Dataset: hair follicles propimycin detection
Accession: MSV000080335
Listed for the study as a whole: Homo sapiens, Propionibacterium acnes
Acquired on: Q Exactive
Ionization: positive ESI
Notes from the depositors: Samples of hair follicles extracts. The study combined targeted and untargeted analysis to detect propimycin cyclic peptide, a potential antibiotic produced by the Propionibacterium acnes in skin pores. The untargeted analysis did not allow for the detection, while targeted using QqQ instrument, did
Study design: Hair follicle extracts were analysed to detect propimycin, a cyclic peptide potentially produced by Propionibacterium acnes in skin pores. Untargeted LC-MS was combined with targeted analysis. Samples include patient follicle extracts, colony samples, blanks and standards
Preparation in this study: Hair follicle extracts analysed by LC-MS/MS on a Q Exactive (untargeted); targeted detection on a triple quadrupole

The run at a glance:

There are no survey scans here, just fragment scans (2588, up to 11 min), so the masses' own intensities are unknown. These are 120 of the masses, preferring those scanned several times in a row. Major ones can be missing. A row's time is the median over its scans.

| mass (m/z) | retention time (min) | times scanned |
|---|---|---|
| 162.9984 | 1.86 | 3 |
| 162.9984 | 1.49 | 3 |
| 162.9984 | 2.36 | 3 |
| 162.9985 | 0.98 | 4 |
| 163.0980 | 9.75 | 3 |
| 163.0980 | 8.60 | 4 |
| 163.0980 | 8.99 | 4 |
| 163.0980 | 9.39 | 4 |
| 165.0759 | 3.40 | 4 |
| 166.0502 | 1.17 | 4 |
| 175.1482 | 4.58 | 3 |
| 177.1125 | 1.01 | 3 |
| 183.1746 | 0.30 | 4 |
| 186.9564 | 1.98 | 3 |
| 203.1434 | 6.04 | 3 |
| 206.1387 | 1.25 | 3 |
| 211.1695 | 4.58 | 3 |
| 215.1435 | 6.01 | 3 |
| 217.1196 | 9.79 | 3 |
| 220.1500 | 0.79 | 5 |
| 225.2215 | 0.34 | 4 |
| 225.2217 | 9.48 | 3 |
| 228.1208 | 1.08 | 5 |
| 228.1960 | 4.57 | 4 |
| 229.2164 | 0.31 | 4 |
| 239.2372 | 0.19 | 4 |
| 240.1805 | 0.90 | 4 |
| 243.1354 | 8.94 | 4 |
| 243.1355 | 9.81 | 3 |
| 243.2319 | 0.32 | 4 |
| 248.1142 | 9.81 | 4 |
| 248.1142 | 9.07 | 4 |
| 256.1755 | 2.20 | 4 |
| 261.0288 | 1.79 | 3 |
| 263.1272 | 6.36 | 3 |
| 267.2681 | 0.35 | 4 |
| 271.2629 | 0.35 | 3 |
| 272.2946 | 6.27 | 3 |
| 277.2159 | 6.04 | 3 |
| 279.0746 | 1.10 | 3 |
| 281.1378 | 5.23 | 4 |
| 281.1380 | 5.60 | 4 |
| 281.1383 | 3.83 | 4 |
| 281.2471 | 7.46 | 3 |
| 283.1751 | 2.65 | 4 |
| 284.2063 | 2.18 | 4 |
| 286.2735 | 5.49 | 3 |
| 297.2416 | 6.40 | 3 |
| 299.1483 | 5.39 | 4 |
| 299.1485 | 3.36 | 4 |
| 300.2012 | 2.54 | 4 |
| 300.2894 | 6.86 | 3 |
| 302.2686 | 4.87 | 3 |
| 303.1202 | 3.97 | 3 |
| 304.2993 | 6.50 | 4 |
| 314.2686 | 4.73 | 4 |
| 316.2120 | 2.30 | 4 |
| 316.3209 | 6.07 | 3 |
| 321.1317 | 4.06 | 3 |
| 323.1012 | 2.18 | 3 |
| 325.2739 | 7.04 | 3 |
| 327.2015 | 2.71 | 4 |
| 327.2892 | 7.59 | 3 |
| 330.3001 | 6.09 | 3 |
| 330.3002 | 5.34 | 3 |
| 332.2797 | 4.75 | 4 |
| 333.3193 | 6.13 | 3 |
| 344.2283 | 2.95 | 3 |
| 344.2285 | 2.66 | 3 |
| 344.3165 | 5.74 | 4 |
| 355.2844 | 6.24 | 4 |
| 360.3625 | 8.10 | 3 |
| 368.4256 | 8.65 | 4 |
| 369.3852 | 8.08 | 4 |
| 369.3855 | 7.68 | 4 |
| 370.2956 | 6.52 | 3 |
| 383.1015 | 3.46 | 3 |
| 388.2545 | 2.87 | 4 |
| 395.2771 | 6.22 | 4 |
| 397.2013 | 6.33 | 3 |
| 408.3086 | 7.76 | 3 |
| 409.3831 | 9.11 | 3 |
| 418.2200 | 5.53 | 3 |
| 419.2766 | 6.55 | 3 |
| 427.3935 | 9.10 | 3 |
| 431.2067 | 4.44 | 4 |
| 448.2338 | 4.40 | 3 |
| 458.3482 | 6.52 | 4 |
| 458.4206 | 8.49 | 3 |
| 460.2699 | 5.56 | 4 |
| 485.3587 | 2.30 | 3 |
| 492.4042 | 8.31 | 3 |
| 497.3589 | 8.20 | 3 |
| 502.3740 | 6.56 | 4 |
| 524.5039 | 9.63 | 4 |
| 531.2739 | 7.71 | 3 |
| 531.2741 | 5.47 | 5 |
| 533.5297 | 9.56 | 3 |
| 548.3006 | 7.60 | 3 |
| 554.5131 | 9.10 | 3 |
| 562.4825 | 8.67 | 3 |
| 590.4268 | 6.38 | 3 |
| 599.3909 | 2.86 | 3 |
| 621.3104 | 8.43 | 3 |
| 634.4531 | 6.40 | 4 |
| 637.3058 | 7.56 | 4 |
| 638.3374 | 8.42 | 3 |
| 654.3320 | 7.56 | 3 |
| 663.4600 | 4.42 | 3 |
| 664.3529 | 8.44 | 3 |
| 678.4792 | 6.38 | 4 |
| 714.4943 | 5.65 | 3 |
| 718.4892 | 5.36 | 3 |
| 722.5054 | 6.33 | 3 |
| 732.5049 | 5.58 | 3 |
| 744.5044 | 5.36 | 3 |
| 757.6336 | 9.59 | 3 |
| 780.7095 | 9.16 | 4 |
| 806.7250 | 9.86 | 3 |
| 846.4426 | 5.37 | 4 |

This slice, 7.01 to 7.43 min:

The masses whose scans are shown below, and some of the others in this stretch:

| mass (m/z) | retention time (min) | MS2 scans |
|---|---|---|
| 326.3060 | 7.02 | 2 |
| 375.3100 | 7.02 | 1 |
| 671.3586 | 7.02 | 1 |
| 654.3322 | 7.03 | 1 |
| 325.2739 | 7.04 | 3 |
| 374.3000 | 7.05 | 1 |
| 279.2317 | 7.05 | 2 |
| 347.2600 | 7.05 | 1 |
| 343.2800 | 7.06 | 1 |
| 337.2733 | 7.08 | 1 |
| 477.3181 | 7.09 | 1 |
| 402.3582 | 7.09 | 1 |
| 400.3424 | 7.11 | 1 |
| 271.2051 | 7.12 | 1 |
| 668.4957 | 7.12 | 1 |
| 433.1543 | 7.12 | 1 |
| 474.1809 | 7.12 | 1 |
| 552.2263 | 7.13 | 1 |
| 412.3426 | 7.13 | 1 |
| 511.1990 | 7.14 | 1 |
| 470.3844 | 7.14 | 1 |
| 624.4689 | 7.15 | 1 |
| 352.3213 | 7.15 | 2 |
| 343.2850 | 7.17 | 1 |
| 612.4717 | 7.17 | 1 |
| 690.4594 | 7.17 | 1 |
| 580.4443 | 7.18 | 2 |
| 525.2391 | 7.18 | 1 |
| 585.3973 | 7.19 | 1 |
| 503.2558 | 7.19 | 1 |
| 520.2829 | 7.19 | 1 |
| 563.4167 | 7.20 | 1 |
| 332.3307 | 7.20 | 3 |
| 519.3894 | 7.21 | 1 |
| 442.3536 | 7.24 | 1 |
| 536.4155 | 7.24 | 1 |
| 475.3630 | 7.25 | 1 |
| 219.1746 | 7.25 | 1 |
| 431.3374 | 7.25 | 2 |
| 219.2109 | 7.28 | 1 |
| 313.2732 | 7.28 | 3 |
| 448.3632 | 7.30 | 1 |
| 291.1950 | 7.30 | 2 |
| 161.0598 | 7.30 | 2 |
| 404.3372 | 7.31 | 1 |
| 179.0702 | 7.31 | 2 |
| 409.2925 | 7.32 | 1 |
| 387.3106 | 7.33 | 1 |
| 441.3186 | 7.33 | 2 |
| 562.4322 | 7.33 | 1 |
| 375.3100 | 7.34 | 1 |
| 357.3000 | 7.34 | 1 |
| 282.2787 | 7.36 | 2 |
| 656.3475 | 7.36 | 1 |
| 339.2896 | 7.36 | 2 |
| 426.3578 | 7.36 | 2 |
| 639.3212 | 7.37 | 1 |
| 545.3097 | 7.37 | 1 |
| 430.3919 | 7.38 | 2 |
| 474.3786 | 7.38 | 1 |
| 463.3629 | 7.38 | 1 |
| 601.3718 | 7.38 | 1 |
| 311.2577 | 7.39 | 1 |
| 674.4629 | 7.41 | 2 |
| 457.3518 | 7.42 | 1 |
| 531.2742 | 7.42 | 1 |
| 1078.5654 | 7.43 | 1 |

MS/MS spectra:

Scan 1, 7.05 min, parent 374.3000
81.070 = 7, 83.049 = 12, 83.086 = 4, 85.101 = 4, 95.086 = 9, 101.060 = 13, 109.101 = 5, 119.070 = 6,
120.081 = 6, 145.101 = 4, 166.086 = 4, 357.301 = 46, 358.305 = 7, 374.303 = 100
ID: Low-mass fragments fit 145.101 C11H13+, 120.081 C8H10N+, 119.070 C5H11O3+, 109.101 C8H13+, 101.060 C5H9O2+, 95.086 C7H11+, 85.101 C6H13+, 83.086 C6H11+, 83.049 C5H7O+, 81.070 C6H9+.

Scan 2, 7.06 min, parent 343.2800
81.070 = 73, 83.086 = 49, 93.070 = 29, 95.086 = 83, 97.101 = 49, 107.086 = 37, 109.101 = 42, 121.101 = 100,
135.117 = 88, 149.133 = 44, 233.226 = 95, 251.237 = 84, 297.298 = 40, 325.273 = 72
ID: Low-mass fragments fit 109.101 C8H13+, 107.086 C8H11+, 97.101 C7H13+, 95.086 C7H11+, 93.070 C7H9+, 83.086 C6H11+, 81.070 C6H9+.

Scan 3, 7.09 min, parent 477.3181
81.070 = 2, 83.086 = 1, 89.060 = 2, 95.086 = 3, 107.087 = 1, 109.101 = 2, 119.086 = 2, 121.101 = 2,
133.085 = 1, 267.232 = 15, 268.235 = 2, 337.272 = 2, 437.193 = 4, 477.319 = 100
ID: Low-mass fragments fit 119.086 C9H11+, 109.101 C8H13+, 95.086 C7H11+, 89.060 C4H9O2+, 81.070 C6H9+.

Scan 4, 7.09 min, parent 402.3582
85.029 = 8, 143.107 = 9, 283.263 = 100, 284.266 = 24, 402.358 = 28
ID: [M]+ of C23H48NO4; a weak lead is 2-hexadecanoyloxyethyl-bis(2-hydroxyethyl)-methylazanium, CCCCCCCCCCCCCCCC(=O)OCC[N+](C)(CCO)CCO or something close to it. Estimated probability 0.69.
Annotated peaks:
- 85.029: C4H5O2+
- 143.107: C8H15O2+
- 283.263: C18H35O2+ (loss of C5H13NO2)
- 402.358: precursor

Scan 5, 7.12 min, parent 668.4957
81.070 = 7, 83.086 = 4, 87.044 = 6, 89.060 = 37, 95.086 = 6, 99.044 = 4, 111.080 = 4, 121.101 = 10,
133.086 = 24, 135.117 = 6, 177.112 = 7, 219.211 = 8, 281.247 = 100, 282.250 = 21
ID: Likely formula C34H66O11 ([M+NH4]+, ion C34H70NO11+). Estimated probability 0.78.
Annotated peaks:
- 81.070: C6H9+
- 87.044: C4H7O2+
- 89.060: C4H9O2+
- 95.086: C7H11+
- 133.086: C6H13O3+
- 177.112: C8H17O4+
- 219.211: C16H27+
- 281.247: C18H33O2+
Ranked candidates for C34H66O11 [M+NH4]+:
- CCCCCCC=CCCCCCCCC(=O)OCCOCCOCCOCCOCCOCCOCCOCCOCCO (in silico) (20%)
- something else (80%)

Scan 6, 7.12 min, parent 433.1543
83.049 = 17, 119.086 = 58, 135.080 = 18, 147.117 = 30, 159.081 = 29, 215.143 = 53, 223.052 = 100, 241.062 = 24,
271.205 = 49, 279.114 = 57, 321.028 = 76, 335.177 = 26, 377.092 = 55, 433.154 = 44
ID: Candidate ion formulas, none certain: C24H27NaO4P+, score 0.09. Precursor loses C4H8 to 377.092, H3PO4 to 335.177. Low-mass fragments fit 147.117 C11H15+, 135.080 C9H11O+, 119.086 C9H11+, 83.049 C5H7O+.

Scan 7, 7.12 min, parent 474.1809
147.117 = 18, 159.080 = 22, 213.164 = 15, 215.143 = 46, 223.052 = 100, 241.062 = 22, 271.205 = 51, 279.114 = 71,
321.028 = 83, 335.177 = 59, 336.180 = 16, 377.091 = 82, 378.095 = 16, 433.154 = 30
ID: Low-mass fragments fit 147.117 C11H15+.

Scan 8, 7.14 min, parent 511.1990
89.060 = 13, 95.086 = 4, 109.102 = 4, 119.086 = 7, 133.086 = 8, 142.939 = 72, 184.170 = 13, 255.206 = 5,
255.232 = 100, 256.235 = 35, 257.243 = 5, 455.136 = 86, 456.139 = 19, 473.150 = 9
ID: Precursor loses C4H8 to 455.136. Low-mass fragments fit 133.086 C6H13O3+, 119.086 C9H11+, 89.060 C4H9O2+.

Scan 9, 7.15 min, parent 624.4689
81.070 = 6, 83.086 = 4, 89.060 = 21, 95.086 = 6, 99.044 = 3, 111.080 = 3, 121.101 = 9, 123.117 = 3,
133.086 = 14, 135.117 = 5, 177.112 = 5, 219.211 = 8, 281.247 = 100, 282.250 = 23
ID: Likely formula C32H62O10 ([M+NH4]+, ion C32H66NO10+). Estimated probability 0.81.
Annotated peaks:
- 81.070: C6H9+
- 89.060: C4H9O2+
- 95.086: C7H11+
- 133.086: C6H13O3+
- 177.112: C8H17O4+
- 219.211: C16H27+
- 281.247: C18H33O2+
Ranked candidates for C32H62O10 [M+NH4]+:
- CCCCCCC=CCCCCCCCC(=O)OCCOCCOCCOCCOCCOCCOCCOCCO (in silico) (20%)
- something else (80%)

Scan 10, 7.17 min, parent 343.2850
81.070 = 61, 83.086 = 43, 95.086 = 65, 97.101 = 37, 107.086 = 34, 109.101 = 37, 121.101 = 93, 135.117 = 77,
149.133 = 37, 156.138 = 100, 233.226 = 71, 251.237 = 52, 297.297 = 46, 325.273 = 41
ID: The ion is C20H39O4+. Estimated probability 1.00.
Annotated peaks:
- 81.070: C6H9+
- 83.086: C6H11+
- 95.086: C7H11+
- 97.101: C7H13+
- 107.086: C8H11+
- 109.101: C8H13+
- 149.133: C11H17+
- 233.226: C17H29+
- 251.237: C17H31O+ (loss of C3H8O3)
- 325.273: C20H37O3+ (loss of H2O)

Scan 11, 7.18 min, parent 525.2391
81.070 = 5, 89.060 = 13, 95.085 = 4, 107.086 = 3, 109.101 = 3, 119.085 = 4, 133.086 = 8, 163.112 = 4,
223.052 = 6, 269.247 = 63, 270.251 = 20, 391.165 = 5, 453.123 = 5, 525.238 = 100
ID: Low-mass fragments fit 163.112 C11H15O+, 119.085 C9H11+, 109.101 C8H13+, 107.086 C8H11+, 95.085 C7H11+, 89.060 C4H9O2+, 81.070 C6H9+. Possible markers: 89.060 (polyethylene glycol unit).

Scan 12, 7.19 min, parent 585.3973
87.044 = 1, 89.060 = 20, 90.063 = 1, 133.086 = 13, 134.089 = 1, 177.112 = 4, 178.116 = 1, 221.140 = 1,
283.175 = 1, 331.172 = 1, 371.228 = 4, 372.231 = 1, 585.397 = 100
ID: Likely formula C30H58O9 ([M+Na]+, ion C30H58NaO9+). This ion alone may not settle the call. Estimated probability 0.83.
Annotated peaks:
- 87.044: C4H7O2+
- 89.060: C4H9O2+
- 133.086: C6H13O3+
- 177.112: C8H17O4+
- 331.172: C14H28NaO7+
- 371.228: C16H35O9+
- 585.397: precursor

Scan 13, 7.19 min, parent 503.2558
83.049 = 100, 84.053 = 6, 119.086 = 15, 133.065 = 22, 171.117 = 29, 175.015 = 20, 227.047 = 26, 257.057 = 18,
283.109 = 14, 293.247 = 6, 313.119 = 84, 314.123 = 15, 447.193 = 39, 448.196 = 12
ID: Precursor loses C4H8 to 447.193. Low-mass fragments fit 171.117 C13H15+, 119.086 C9H11+, 83.049 C5H7O+.

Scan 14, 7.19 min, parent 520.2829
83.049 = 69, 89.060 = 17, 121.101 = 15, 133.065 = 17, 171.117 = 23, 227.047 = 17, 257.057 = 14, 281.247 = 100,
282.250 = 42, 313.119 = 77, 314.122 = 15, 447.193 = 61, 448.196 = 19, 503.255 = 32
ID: Precursor loses NH3 to 503.255. Low-mass fragments fit 171.117 C13H15+, 89.060 C4H9O2+, 83.049 C5H7O+. Possible markers: 89.060 (polyethylene glycol unit).

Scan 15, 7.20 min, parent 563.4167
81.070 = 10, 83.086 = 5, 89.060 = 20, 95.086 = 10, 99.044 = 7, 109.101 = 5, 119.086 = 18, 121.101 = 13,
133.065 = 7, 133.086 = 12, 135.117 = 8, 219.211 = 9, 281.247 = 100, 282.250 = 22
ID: Appears at about the same time as scan 12, and together they fit one molecule, C30H58O9, as [M+Na]+ there and [M+H]+ here. The ion is then C30H59O9+.
Annotated peaks:
- 81.070: C6H9+
- 83.086: C6H11+
- 89.060: C4H9O2+
- 95.086: C7H11+
- 99.044: C5H7O2+
- 109.101: C8H13+
- 119.086: C9H11+
- 133.065: C9H9O+
- 133.086: C6H13O3+
- 219.211: C16H27+
- 281.247: C18H33O2+

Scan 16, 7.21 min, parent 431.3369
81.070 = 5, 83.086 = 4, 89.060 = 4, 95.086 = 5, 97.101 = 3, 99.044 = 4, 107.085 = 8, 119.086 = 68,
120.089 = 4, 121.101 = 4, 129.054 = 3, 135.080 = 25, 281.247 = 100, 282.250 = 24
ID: Candidate ion formulas, none certain: C24H47O6+, score 0.57. The first would be C24H46O6 as [M+H]+. Assuming C24H47O6+: assigned ions: 281.247 C18H33O2+, 135.080 C9H11O+, 119.086 C9H11+, 107.085 C8H11+, 95.086 C7H11+, 83.086 C6H11+, 81.070 C6H9+.

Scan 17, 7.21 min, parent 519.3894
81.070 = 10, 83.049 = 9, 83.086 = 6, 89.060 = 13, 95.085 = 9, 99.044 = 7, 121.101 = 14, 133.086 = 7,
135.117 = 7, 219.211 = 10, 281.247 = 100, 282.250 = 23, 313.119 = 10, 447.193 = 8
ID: Best ion formula, uncertain: C28H55O8+. This ion alone may not settle the call. Estimated probability 0.78.
Annotated peaks:
- 81.070: C6H9+
- 83.049: C5H7O+
- 83.086: C6H11+
- 95.085: C7H11+
- 99.044: C5H7O2+
- 219.211: C16H27+
- 281.247: C18H33O2+

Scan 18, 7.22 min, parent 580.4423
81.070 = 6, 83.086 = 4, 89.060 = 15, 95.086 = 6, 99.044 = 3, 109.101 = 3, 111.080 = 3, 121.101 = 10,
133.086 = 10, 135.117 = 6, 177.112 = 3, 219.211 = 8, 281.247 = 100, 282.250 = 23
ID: Likely formula C30H58O9 ([M+NH4]+, ion C30H62NO9+). Estimated probability 0.88.
Annotated peaks:
- 81.070: C6H9+
- 89.060: C4H9O2+
- 95.086: C7H11+
- 133.086: C6H13O3+
- 219.211: C16H27+
- 281.247: C18H33O2+
Ranked candidates for C30H58O9 [M+NH4]+:
- CCCCCCC=CCCCCCCCC(=O)OCCOCCOCCOCCOCCOCCOCCO (in silico) (20%)
- something else (80%)

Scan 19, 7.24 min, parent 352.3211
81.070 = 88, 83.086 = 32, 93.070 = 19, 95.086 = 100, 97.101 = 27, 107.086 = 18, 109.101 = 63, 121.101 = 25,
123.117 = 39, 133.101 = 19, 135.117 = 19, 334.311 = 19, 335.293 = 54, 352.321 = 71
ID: A weak lead: FA 22:3, C22H38O2, [M+NH4]+. Estimated probability 0.53.
Annotated peaks:
- 81.070: C6H9+
- 83.086: C6H11+
- 93.070: C7H9+
- 95.086: C7H11+
- 97.101: C7H13+
- 107.086: C8H11+
- 109.101: C8H13+
- 133.101: C10H13+
- 334.311: C22H40NO+ (loss of H2O)
- 335.293: C22H39O2+ (loss of NH3)
- 352.321: precursor

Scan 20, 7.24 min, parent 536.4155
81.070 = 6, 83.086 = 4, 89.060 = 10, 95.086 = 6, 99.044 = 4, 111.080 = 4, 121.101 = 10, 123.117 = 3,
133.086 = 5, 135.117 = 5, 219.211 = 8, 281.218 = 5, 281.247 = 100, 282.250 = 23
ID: Likely formula C28H54O8 ([M+NH4]+, ion C28H58NO8+). Estimated probability 0.80.
Annotated peaks:
- 81.070: C6H9+
- 95.086: C7H11+
- 99.044: C5H7O2+
- 219.211: C16H27+
- 281.247: C18H33O2+
Ranked candidates for C28H54O8 [M+NH4]+:
- CCCCCCC=CCCCCCCCC(=O)OCCOCCOCCOCCOCCOCCO (in silico) (20%)
- something else (80%)

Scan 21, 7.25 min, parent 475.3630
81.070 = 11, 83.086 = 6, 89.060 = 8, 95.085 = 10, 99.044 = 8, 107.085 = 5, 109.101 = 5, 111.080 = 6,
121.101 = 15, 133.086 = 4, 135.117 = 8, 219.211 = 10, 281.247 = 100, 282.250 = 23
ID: Candidate ion formulas, none certain: C26H51O7+, score 0.75. The first would be C26H50O7 as [M+H]+. Assuming C26H51O7+: peaks explained: 281.247 C18H33O2+, 219.211 C16H27+, 111.080 C7H11O+, 109.101 C8H13+, 107.085 C8H11+, 99.044 C5H7O2+, 95.085 C7H11+, 83.086 C6H11+, 81.070 C6H9+.

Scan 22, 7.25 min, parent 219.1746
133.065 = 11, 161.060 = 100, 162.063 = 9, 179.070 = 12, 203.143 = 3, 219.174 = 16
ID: Best ion formula, uncertain: C15H23O+. Much of the strong signal is not assigned to this ion.

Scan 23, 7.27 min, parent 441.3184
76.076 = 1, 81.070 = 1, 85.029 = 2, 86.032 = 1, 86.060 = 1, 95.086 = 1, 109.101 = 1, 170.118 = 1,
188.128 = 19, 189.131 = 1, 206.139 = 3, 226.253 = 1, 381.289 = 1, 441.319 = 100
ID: Low-mass fragments fit 86.060 C4H8NO+, 85.029 C4H5O2+, 76.076 C3H10NO+.

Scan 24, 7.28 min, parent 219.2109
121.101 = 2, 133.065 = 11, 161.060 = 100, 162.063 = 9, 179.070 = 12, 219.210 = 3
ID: The ion is C16H27+. This scan alone may not settle the call. Much of the strong signal is not assigned to this ion.

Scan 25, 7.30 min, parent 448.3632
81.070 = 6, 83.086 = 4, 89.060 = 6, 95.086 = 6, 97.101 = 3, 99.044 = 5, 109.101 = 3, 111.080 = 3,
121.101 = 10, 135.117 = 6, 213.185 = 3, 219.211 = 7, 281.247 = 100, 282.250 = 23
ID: Candidate ion formulas, none certain: C24H50NO6+, score 0.13. Low-mass fragments fit 95.086 C7H11+, 89.060 C4H9O2+, 81.070 C6H9+.

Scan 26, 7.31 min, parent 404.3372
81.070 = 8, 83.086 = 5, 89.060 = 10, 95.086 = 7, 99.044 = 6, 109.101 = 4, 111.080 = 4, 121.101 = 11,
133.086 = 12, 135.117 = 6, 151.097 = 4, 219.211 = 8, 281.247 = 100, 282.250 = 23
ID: The ion is C22H46NO5+. This ion alone may not settle the call. Much of the strong signal is not assigned to this ion.

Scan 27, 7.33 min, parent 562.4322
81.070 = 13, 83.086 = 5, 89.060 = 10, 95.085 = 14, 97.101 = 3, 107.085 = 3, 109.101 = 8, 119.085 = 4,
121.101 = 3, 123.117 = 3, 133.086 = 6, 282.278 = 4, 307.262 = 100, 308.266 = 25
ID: [M+NH4]+ of C30H56O8; a weak lead is CCCCCC=CCC=CCCCCCCCC(=O)OCCOCCOCCOCCOCCOCCO or something close to it. Estimated probability 0.63.
Annotated peaks:
- 81.070: C6H9+
- 83.086: C6H11+
- 95.085: C7H11+
- 109.101: C8H13+
- 307.262: C20H35O2+

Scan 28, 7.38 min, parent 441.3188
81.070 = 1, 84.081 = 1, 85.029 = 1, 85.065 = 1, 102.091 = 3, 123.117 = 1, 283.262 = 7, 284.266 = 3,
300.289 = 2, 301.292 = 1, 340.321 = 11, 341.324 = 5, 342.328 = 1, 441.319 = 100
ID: Low-mass fragments fit 102.091 C5H12NO+, 85.065 C5H9O+, 85.029 C4H5O2+, 84.081 C5H10N+, 81.070 C6H9+.

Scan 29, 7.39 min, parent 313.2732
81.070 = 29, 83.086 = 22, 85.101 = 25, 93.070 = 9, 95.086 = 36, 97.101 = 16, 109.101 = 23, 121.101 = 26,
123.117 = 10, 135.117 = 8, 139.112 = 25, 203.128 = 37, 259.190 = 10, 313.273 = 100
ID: The ion is C19H37O3+. Estimated probability 1.00.
Annotated peaks:
- 81.070: C6H9+
- 83.086: C6H11+
- 85.101: C6H13+
- 93.070: C7H9+
- 95.086: C7H11+
- 97.101: C7H13+
- 109.101: C8H13+
- 139.112: C9H15O+ (loss of C10H22O2)
- 313.273: precursor

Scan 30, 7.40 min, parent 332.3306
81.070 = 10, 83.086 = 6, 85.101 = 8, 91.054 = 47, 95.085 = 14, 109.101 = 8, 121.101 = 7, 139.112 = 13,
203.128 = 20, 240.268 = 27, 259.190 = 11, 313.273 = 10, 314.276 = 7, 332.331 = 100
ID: [M]+ of C23H42N; a weak lead is Benzyl-dimethyl-tetradecylammonium, CCCCCCCCCCCCCC[N+](C)(C)Cc1ccccc1 or something close to it. Estimated probability 0.58.
Annotated peaks:
- 81.070: C6H9+
- 83.086: C6H11+
- 85.101: C6H13+
- 91.054: C7H7+
- 95.085: C7H11+
- 109.101: C8H13+
- 240.268: C16H34N+ (loss of C7H8)
- 332.331: precursor

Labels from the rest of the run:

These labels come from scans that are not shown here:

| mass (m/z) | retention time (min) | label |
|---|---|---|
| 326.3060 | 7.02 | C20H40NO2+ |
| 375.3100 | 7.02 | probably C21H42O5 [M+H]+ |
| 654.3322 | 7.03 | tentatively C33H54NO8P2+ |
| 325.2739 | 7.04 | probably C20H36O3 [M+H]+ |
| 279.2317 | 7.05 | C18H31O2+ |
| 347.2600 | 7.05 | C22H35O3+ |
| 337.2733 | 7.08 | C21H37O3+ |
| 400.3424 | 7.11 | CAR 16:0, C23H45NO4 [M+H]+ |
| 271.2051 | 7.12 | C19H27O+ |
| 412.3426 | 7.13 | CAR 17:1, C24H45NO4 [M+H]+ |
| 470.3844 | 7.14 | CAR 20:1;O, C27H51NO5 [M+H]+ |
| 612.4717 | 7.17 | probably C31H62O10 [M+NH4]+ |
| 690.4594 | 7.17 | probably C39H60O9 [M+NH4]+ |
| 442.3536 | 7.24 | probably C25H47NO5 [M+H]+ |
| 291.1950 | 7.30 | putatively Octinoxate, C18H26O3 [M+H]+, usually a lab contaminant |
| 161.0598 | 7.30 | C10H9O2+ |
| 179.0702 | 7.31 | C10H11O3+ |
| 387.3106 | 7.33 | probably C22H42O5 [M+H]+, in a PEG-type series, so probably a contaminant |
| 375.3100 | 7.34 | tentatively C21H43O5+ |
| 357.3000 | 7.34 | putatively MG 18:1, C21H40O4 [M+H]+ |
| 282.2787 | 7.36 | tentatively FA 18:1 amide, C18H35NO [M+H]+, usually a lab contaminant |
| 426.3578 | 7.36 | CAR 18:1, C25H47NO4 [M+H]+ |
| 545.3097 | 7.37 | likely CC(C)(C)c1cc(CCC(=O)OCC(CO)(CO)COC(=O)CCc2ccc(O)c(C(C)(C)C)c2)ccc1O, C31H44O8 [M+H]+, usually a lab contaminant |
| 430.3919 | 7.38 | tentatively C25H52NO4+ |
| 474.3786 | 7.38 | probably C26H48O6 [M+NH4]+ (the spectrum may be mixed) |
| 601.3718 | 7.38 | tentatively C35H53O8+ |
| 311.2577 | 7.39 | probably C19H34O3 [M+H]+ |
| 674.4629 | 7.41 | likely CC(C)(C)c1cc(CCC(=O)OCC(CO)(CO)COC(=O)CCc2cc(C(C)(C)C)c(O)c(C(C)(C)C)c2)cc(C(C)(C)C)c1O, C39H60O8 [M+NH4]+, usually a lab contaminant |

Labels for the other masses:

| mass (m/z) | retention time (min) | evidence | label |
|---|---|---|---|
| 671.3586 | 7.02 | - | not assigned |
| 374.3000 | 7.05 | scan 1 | not assigned |
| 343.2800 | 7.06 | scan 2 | not assigned |
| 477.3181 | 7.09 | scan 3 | not assigned |
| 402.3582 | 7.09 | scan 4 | tentatively 2-hexadecanoyloxyethyl-bis(2-hydroxyethyl)-methylazanium or an isomer, C23H48NO4 [M]+, usually a lab contaminant |
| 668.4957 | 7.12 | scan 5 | probably C34H66O11 [M+NH4]+ |
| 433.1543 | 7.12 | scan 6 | not assigned |
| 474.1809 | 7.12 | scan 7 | not assigned |
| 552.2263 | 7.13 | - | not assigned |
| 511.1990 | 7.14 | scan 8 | not assigned |
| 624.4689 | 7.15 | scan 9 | probably C32H62O10 [M+NH4]+ |
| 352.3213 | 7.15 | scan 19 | tentatively FA 22:3, C22H38O2 [M+NH4]+ |
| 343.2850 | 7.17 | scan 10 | C20H39O4+, in a PEG-type series, so probably a contaminant |
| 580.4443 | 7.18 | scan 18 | probably C30H58O9 [M+NH4]+ |
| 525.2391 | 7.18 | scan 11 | not assigned |
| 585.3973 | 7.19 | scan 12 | probably C30H58O9 [M+Na]+ |
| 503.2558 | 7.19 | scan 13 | not assigned |
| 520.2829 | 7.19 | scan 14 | not assigned |
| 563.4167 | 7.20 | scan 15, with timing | probably [M+H]+ of the molecule that gives 580.4443 (C30H58O9) |
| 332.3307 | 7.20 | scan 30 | tentatively Benzyl-dimethyl-tetradecylammonium or an isomer, C23H42N [M]+, usually a lab contaminant |
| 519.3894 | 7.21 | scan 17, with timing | probably [M+H]+ of the molecule that gives 536.4155 (C28H54O8) |
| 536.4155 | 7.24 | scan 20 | probably C28H54O8 [M+NH4]+ |
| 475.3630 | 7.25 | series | likely an ethoxylated polymer, one of a series with steps of C2H4O |
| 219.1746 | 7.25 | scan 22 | tentatively C15H23O+ (the spectrum may be mixed) |
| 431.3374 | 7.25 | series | likely an ethoxylated polymer, one of a series with steps of C2H4O |
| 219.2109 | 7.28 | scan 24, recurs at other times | probably C16H27+ (the spectrum may be mixed) (perhaps background, or a peak's tail) |
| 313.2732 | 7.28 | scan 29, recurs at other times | C19H37O3+ (perhaps background, or a peak's tail) |
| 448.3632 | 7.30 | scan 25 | not assigned |
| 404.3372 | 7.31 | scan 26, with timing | probably [M+NH4]+ of the molecule that gives 387.3106 (C22H42O5), in a PEG-type series, so probably a contaminant |
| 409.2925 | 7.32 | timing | probably [M+Na]+ of the molecule that gives 387.3106 (C22H42O5), in a PEG-type series, so probably a contaminant |
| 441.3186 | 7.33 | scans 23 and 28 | not assigned |
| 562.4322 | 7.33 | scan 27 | tentatively CCCCCC=CCC=CCCCCCCCC(=O)OCCOCCOCCOCCOCCOCCO or an isomer, C30H56O8 [M+NH4]+, usually a lab contaminant |
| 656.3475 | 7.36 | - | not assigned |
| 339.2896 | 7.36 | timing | probably [M+H-H2O]+ of the molecule that gives 357.3000 (putatively MG 18:1) |
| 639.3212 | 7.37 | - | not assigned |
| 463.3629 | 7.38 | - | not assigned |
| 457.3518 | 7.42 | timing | probably [M+H]+ of the molecule that gives 474.3786 (C26H48O6) |
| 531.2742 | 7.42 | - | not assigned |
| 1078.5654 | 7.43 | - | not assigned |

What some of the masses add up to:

- At 7.18 min, 2 masses probably come from one molecule, C30H58O9: 580.4443 [M+NH4]+ and 563.4167 [M+H]+.
- At 7.24 min, 2 masses probably come from one molecule, C28H54O8: 536.4155 [M+NH4]+ and 519.3894 [M+H]+.
- At 7.33 min, 3 masses probably come from one molecule, C22H42O5, in a PEG-type series, so probably a contaminant: 387.3106 [M+H]+, 409.2925 [M+Na]+ and 404.3372 [M+NH4]+.
- At 7.34 min, 2 masses probably come from one molecule, putatively MG 18:1 (C21H40O4): 357.3000 [M+H]+ and 339.2896 [M+H-H2O]+.
- At 7.38 min, 2 masses probably come from one molecule, C26H48O6: 474.3786 [M+NH4]+ and 457.3518 [M+H]+.